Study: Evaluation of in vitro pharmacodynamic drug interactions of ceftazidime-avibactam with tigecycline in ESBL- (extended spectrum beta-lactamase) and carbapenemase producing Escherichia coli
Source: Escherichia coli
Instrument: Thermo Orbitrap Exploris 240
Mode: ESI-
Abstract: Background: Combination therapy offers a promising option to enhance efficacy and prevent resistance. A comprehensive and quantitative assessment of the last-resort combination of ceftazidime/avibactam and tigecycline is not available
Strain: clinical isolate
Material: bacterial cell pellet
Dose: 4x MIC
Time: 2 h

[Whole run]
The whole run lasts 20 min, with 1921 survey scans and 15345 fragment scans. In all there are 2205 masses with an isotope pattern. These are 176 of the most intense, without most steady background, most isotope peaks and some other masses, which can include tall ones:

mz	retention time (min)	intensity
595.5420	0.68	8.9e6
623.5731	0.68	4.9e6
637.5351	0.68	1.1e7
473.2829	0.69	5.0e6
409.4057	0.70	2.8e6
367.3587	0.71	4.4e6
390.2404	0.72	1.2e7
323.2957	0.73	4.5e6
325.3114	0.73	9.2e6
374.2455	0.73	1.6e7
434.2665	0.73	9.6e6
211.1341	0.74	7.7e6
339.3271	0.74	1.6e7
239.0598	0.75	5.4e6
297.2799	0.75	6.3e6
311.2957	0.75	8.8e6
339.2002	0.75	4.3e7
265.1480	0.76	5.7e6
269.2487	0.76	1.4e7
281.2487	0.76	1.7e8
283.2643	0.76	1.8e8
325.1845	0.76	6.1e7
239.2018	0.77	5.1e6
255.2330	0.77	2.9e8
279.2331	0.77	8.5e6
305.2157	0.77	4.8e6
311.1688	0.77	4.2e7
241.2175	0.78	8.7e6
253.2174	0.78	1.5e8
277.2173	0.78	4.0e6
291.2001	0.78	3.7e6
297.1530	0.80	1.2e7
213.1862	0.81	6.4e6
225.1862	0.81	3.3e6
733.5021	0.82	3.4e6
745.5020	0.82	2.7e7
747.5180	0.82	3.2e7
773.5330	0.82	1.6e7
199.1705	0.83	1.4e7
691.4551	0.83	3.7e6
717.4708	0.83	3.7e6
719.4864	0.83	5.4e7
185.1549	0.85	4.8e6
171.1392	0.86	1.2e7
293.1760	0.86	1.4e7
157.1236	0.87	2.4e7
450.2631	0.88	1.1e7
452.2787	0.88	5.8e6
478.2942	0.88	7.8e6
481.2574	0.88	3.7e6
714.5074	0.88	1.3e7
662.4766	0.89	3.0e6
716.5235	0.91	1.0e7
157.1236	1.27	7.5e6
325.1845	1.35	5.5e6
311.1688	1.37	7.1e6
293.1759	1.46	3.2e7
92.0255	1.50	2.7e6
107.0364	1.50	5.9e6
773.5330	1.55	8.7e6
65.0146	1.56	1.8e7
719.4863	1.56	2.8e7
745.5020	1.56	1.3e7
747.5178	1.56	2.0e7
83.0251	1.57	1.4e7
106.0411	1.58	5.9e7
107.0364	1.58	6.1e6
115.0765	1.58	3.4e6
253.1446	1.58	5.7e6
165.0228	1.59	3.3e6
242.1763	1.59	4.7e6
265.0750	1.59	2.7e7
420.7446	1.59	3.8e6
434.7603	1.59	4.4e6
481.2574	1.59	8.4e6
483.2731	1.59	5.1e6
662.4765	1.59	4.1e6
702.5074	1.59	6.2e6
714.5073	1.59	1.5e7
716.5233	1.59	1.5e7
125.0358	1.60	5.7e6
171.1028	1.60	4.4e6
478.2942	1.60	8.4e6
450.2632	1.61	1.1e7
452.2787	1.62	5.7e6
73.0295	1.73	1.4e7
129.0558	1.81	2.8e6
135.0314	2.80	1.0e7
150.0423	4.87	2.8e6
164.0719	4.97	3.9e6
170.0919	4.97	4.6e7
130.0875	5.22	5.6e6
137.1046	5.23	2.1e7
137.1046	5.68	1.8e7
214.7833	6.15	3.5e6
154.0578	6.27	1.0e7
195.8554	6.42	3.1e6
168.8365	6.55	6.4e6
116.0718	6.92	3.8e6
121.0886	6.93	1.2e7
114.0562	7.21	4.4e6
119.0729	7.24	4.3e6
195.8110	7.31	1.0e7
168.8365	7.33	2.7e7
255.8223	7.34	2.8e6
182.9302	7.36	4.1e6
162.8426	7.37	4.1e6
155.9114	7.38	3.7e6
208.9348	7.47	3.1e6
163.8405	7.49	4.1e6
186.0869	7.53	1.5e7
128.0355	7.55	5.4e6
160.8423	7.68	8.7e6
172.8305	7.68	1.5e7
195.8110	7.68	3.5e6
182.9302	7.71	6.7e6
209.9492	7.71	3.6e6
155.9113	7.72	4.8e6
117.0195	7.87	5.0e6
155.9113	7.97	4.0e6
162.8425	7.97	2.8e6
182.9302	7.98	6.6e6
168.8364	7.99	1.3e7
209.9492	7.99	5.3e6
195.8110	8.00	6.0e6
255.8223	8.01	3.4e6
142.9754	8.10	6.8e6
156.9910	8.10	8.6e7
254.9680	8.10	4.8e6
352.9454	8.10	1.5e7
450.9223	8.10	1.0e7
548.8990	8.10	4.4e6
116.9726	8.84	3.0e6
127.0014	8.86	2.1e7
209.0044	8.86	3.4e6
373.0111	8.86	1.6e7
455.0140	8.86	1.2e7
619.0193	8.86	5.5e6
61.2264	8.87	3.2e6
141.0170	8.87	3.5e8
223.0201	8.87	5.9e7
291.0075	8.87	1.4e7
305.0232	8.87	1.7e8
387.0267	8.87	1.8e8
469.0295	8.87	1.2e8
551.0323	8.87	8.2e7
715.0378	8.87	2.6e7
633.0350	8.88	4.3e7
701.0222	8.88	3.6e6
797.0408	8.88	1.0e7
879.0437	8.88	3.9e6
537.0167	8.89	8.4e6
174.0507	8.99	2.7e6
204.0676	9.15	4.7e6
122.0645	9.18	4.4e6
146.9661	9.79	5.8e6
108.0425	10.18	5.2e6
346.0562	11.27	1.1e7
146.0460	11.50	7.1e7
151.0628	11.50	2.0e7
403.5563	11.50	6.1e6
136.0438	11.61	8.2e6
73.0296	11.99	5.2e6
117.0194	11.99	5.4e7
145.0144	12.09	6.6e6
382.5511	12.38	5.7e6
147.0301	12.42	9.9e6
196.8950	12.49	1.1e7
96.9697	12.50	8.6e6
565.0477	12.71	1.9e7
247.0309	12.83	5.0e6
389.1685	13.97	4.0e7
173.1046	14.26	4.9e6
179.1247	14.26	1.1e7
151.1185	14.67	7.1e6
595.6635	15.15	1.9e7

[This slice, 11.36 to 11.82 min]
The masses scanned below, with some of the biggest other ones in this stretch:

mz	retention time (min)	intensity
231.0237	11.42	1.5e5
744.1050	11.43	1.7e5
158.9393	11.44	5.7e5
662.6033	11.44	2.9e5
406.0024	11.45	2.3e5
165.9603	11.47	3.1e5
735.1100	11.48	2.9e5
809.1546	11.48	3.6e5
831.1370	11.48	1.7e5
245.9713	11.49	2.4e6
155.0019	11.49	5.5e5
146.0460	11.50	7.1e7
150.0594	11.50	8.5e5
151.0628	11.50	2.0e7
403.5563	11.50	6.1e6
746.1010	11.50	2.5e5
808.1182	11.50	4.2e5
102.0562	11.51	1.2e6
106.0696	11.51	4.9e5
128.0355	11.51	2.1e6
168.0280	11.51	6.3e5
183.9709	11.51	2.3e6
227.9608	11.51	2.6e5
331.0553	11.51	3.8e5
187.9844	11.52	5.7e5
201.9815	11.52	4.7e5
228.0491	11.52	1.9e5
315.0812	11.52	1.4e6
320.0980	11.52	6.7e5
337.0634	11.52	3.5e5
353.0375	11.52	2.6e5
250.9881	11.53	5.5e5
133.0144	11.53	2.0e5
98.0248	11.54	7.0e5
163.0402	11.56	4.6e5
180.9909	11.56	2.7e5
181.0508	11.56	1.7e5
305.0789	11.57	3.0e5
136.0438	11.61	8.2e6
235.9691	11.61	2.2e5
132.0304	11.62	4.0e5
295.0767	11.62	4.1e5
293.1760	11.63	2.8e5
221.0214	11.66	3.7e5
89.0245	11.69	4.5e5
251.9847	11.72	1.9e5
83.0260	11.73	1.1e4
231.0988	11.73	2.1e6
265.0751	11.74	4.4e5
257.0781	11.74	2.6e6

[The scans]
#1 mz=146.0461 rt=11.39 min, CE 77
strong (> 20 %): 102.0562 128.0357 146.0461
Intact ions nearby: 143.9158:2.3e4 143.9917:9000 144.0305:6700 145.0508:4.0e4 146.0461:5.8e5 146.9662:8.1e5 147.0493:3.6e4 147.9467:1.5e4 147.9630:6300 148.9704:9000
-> [M-H]- of C5H9NO4, probably glutamic acid, NC(CCC(=O)O)C(=O)O.
Peaks: 146.0461: C5H8NO4- precursor | 128.0357: C5H6NO3- (loss of H2O) | 102.0562: C4H8NO2- (loss of CO2)
Candidates for C5H9NO4 [M-H]-, with the chance of each: glutamic acid, NC(CCC(=O)O)C(=O)O: 90% | other: 10%

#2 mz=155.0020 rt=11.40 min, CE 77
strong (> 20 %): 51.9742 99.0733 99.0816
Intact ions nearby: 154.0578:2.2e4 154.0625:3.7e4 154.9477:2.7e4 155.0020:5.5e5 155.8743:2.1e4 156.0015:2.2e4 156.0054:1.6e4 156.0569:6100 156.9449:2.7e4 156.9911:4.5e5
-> Ion formula probably C3H7O5S-. This scan alone may not settle the call. Much of the strong signal is not assigned to this ion.

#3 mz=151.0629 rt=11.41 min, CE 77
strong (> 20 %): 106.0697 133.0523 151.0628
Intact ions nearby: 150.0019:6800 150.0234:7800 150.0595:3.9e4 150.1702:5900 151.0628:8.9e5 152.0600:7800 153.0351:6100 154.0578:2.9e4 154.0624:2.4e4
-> Ion formula probably C6H7N4O-. This scan alone may not settle the call. Much of the strong signal is not assigned to this ion.

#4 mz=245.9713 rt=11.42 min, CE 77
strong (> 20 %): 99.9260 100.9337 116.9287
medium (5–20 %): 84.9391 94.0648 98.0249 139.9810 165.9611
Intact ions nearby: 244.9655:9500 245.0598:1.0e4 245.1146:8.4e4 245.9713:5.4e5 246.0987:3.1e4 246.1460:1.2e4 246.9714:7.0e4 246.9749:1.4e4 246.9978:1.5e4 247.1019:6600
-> Likely inorganic or metal-containing ion.

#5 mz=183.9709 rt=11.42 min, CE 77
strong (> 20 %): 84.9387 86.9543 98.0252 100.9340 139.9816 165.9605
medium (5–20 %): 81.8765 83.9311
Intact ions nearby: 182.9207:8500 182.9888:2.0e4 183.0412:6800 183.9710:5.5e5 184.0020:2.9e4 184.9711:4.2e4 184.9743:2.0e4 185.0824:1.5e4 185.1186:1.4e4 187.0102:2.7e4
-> Likely inorganic or metal-containing ion.

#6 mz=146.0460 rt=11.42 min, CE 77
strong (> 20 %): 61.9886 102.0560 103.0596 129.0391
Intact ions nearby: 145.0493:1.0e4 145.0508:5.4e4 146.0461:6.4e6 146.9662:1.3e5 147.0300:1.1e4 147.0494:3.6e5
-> Ion formula C5H8NO4-; adduct and structure open. Much of the strong signal is not assigned to this ion.

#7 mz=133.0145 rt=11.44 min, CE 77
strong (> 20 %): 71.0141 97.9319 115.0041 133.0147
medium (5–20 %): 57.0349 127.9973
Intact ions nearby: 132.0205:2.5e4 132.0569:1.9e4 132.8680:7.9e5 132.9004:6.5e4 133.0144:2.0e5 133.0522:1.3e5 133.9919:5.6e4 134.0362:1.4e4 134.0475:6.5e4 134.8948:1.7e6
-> Ion formula C4H5O5-; adduct and structure open.
Peaks: 133.0147: C4H5O5- precursor | 115.0041: C4H3O4- (loss of H2O) | 71.0141: C3H3O2- (loss of CH2O3)

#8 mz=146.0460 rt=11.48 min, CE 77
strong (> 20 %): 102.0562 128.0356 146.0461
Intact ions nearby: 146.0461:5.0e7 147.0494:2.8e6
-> [M-H]- of C5H9NO4: glutamic acid, NC(CCC(=O)O)C(=O)O.
Peaks: 146.0461: C5H8NO4- precursor | 128.0356: C5H6NO3- (loss of H2O) | 102.0562: C4H8NO2- (loss of CO2)
Candidates for C5H9NO4 [M-H]-, with the chance of each: glutamic acid, NC(CCC(=O)O)C(=O)O: 96% | other: 4%

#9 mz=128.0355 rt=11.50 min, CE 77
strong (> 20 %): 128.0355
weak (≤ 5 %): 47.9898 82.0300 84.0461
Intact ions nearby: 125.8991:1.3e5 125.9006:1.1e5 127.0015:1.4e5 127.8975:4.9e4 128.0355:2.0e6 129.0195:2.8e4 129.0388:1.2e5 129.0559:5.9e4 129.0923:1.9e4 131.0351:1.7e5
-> Elutes with scan 1, which has this ion among its fragments, so it may be a piece broken off in the ion source. From this scan alone: Ion formula C5H6NO3-; adduct and structure open.
Peaks: 128.0355: C5H6NO3- precursor | 84.0461: C4H6NO- (loss of CO2) | 82.0300: C4H4NO- (loss of CH2O2)

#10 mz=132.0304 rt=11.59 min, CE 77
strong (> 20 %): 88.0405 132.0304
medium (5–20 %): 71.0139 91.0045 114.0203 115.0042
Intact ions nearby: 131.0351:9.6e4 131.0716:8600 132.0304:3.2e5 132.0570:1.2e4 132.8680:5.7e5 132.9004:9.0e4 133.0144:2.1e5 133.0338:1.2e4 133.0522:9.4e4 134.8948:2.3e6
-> [M-H]- of C4H7NO4: Aspartic acid, NC(CC(=O)O)C(=O)O.
Peaks: 132.0304: C4H6NO4- precursor | 115.0042: C4H3O4- (loss of NH3) | 114.0203: C4H4NO3- (loss of H2O) | 91.0045: C2H3O4- (loss of C2H3N) | 88.0405: C3H6NO2- (loss of CO2) | 71.0139: C3H3O2- (loss of CH3NO2)
Candidates for C4H7NO4 [M-H]-, with the chance of each: Aspartic acid, NC(CC(=O)O)C(=O)O: 97% | other: 3%

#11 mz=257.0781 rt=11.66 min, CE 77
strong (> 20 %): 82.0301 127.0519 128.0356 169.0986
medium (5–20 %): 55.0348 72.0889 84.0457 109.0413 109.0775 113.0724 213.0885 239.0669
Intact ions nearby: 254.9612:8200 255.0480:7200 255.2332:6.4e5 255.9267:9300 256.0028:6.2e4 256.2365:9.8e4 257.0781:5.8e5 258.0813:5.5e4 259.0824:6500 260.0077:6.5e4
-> Ion formula C10H13N2O6-; adduct and structure open.
Peaks: 239.0669: C10H11N2O5- (loss of H2O) | 213.0885: C9H13N2O4- (loss of CO2) | 169.0986: C8H13N2O2- (loss of C2O4) | 128.0356: C5H6NO3- (loss of C5H7NO3) | 127.0519: C5H7N2O2- (loss of C5H6O4) | 113.0724: C5H9N2O- (loss of C5H4O5) | 109.0775: C6H9N2- (loss of C4H4O6) | 109.0413: C5H5N2O- (loss of C5H8O5) | 84.0457: C4H6NO- (loss of C6H7NO5) | 82.0301: C4H4NO- (loss of C6H9NO5)

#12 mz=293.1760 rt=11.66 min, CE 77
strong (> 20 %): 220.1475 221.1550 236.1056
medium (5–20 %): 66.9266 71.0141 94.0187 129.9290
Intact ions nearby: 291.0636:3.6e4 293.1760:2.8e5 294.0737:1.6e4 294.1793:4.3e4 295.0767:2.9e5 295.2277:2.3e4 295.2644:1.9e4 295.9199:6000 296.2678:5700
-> Ion formula C17H25O4-; adduct and structure open.
Peaks: 236.1056: C13H16O4-• | 221.1550: C14H21O2- (loss of C3H4O2) | 220.1475: C14H20O2-• | 71.0141: C3H3O2-

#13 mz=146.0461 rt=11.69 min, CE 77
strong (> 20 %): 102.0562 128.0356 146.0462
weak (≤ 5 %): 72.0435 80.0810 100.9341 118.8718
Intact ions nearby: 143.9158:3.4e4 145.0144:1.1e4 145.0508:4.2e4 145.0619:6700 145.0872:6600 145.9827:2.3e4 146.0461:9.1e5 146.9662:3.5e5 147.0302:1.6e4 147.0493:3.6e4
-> [M-H]- of C5H9NO4: glutamic acid, NC(CCC(=O)O)C(=O)O. Class: Carboxylic acids and derivatives.
Peaks: 146.0462: C5H8NO4- precursor | 128.0356: C5H6NO3- (loss of H2O) | 102.0562: C4H8NO2- (loss of CO2)
Candidates for C5H9NO4 [M-H]-, with the chance of each: glutamic acid, NC(CCC(=O)O)C(=O)O: 94% | other: 6%

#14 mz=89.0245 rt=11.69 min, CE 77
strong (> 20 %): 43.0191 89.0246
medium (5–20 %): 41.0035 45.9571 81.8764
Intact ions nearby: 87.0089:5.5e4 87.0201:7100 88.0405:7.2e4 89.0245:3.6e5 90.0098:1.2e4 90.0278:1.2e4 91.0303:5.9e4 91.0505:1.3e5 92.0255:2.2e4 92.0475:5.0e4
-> Ion formula C3H5O3-; adduct and structure open.
Peaks: 89.0246: C3H5O3- precursor | 43.0191: C2H3O- (loss of CH2O2) | 41.0035: C2HO- (loss of CH4O2)

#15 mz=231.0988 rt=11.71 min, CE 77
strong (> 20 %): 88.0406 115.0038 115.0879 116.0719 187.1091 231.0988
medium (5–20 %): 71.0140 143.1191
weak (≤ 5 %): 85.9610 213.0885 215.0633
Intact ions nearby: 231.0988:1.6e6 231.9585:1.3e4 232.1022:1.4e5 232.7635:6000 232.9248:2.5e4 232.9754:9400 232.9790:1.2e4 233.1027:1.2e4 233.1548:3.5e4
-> Ion formula C9H15N2O5-; adduct and structure open.
Peaks: 231.0988: C9H15N2O5- precursor | 213.0885: C9H13N2O4- (loss of H2O) | 187.1091: C8H15N2O3- (loss of CO2) | 143.1191: C7H15N2O- (loss of C2O4) | 116.0719: C5H10NO2- (loss of C4H5NO3) | 115.0879: C5H11N2O- (loss of C4H4O4) | 115.0038: C4H3O4- (loss of C5H12N2O) | 88.0406: C3H6NO2- (loss of C6H9NO3) | 71.0140: C3H3O2- (loss of C6H12N2O3)

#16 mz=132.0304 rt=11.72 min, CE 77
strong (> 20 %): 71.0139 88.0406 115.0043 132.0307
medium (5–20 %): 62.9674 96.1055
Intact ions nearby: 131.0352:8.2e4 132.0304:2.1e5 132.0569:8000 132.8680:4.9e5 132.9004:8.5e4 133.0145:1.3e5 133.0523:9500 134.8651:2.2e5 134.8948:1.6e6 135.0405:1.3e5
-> [M-H]- of C4H7NO4: Aspartic acid, NC(CC(=O)O)C(=O)O.
Peaks: 132.0307: C4H6NO4- precursor | 115.0043: C4H3O4- (loss of NH3) | 88.0406: C3H6NO2- (loss of CO2) | 71.0139: C3H3O2- (loss of CH3NO2)
Candidates for C4H7NO4 [M-H]-, with the chance of each: Aspartic acid, NC(CC(=O)O)C(=O)O: 96% | other: 4%

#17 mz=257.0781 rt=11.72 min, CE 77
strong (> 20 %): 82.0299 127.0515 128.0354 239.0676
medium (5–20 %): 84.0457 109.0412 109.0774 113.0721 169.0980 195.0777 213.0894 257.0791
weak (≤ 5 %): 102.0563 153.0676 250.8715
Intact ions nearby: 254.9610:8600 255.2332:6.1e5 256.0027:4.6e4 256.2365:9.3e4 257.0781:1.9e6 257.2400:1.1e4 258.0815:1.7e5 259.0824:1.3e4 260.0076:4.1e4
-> Ion formula C10H13N2O6-; adduct and structure open. Class: Carboxylic acids and derivatives.
Peaks: 257.0791: C10H13N2O6- precursor | 239.0676: C10H11N2O5- (loss of H2O) | 195.0777: C9H11N2O3- (loss of CH2O3) | 169.0980: C8H13N2O2- (loss of C2O4) | 128.0354: C5H6NO3- (loss of C5H7NO3) | 127.0515: C5H7N2O2- (loss of C5H6O4) | 113.0721: C5H9N2O- (loss of C5H4O5) | 109.0774: C6H9N2- (loss of C4H4O6) | 109.0412: C5H5N2O- (loss of C5H8O5) | 84.0457: C4H6NO- (loss of C6H7NO5) | 82.0299: C4H4NO- (loss of C6H9NO5)

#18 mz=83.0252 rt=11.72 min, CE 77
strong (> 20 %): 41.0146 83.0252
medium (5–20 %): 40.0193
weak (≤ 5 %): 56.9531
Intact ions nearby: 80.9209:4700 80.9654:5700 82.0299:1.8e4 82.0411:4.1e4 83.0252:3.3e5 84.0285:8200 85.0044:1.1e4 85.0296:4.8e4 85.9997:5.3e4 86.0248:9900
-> Ion formula C3H3N2O-; adduct and structure open.
Peaks: 83.0252: C3H3N2O- precursor | 40.0193: C2H2N- (loss of HNCO)
Candidates for C3H4N2O [M-H]-, with the chance of each: 1,3-Dihydroimidazol-2-one, O=c1[nH]cc[nH]1: 28% | Cyanoacetamide, N#CCC(N)=O: 5% | 4H-1,3-oxazol-5-imine, N=C1CN=CO1: 4% | other: 63%

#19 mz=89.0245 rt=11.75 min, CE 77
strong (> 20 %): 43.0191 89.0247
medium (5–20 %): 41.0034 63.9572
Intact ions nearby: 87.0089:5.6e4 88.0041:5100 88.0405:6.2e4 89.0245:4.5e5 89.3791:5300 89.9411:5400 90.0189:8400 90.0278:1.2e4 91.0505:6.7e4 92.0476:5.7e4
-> Ion formula C3H5O3-; adduct and structure open.
Peaks: 89.0247: C3H5O3- precursor | 43.0191: C2H3O- (loss of CH2O2) | 41.0034: C2HO- (loss of CH4O2)

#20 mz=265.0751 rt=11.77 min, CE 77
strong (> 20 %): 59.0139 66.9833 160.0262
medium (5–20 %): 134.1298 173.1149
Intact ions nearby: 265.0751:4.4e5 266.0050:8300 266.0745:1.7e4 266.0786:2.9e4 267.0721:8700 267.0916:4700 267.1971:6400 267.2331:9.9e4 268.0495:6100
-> Ion formula probably C10H17O6S-. This scan alone may not settle the call.
Peaks: 59.0139: C2H3O2-

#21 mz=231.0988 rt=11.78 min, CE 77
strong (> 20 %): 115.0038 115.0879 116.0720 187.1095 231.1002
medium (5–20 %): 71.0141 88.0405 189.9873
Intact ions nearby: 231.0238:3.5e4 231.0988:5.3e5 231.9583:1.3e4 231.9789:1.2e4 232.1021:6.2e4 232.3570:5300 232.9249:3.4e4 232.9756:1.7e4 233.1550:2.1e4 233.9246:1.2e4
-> Ion formula C9H15N2O5-; adduct and structure open.
Peaks: 231.1002: C9H15N2O5- precursor | 187.1095: C8H15N2O3- (loss of CO2) | 116.0720: C5H10NO2- (loss of C4H5NO3) | 115.0879: C5H11N2O- (loss of C4H4O4) | 115.0038: C4H3O4- (loss of C5H12N2O) | 88.0405: C3H6NO2- (loss of C6H9NO3) | 71.0141: C3H3O2- (loss of C6H12N2O3)

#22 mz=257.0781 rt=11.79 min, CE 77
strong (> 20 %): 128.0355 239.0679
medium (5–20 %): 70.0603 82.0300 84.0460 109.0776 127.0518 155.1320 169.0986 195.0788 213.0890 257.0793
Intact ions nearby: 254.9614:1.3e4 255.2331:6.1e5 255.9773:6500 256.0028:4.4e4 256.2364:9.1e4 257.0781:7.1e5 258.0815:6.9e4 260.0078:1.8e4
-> Ion formula C10H13N2O6-; adduct and structure open.
Peaks: 257.0793: C10H13N2O6- precursor | 239.0679: C10H11N2O5- (loss of H2O) | 213.0890: C9H13N2O4- (loss of CO2) | 169.0986: C8H13N2O2- (loss of C2O4) | 128.0355: C5H6NO3- (loss of C5H7NO3) | 127.0518: C5H7N2O2- (loss of C5H6O4) | 109.0776: C6H9N2- (loss of C4H4O6) | 84.0460: C4H6NO- (loss of C6H7NO5) | 82.0300: C4H4NO- (loss of C6H9NO5)

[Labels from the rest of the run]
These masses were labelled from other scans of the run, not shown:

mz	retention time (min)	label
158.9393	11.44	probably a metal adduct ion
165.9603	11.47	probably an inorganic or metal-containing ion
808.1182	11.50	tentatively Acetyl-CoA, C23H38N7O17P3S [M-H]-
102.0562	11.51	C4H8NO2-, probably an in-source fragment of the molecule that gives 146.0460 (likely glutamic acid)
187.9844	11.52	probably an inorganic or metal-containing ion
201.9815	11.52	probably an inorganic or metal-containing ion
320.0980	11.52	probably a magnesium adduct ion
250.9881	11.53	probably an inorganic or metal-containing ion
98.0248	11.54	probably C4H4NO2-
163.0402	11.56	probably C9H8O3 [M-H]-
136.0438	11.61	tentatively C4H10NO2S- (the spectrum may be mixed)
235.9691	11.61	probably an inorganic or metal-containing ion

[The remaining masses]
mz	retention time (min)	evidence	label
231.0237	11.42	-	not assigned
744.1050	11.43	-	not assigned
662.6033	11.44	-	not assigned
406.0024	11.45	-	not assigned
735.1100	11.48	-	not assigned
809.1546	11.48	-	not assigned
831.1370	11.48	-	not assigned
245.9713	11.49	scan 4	probably an inorganic or metal-containing ion
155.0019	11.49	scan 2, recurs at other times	tentatively C3H7O5S- (the spectrum may be mixed) (perhaps background, or a peak's tail)
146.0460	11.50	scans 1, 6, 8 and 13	likely glutamic acid, C5H9NO4 [M-H]-
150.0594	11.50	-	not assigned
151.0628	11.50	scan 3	tentatively C6H7N4O- (the spectrum may be mixed)
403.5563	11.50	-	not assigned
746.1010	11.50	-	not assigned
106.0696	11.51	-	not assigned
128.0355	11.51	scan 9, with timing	C5H6NO3-, probably an in-source fragment of the molecule that gives 146.0460 (likely glutamic acid)
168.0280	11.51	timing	probably [M+Na-2H]- of the molecule that gives 146.0460 (likely glutamic acid)
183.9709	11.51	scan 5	probably an inorganic or metal-containing ion
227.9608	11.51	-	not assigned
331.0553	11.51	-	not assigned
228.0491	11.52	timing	probably [M-H+CH3COONa]- of the molecule that gives 146.0460 (likely glutamic acid)
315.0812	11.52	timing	probably [2M+Na-2H]- of the molecule that gives 146.0460 (likely glutamic acid)
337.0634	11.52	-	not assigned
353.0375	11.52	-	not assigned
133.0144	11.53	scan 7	C4H5O5-
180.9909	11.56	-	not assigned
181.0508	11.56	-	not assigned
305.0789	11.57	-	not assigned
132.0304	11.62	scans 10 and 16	Aspartic acid, C4H7NO4 [M-H]-
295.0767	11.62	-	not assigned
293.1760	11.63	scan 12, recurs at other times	C17H25O4- (perhaps background, or a peak's tail)
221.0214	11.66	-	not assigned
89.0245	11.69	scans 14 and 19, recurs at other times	C3H5O3- (perhaps background, or a peak's tail)
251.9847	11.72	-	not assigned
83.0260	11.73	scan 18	C3H3N2O-
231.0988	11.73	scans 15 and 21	C9H15N2O5-
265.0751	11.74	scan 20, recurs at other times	tentatively C10H17O6S- (perhaps background, or a peak's tail)
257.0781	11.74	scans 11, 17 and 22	C10H13N2O6-

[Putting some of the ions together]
- At 11.50 min, 6 masses probably come from one molecule, likely glutamic acid (C5H9NO4): 146.0460 [M-H]-, 168.0280 [M+Na-2H]-, 228.0491 [M-H+CH3COONa]-, 315.0812 [2M+Na-2H]-, 102.0562 fragment and 128.0355 fragment.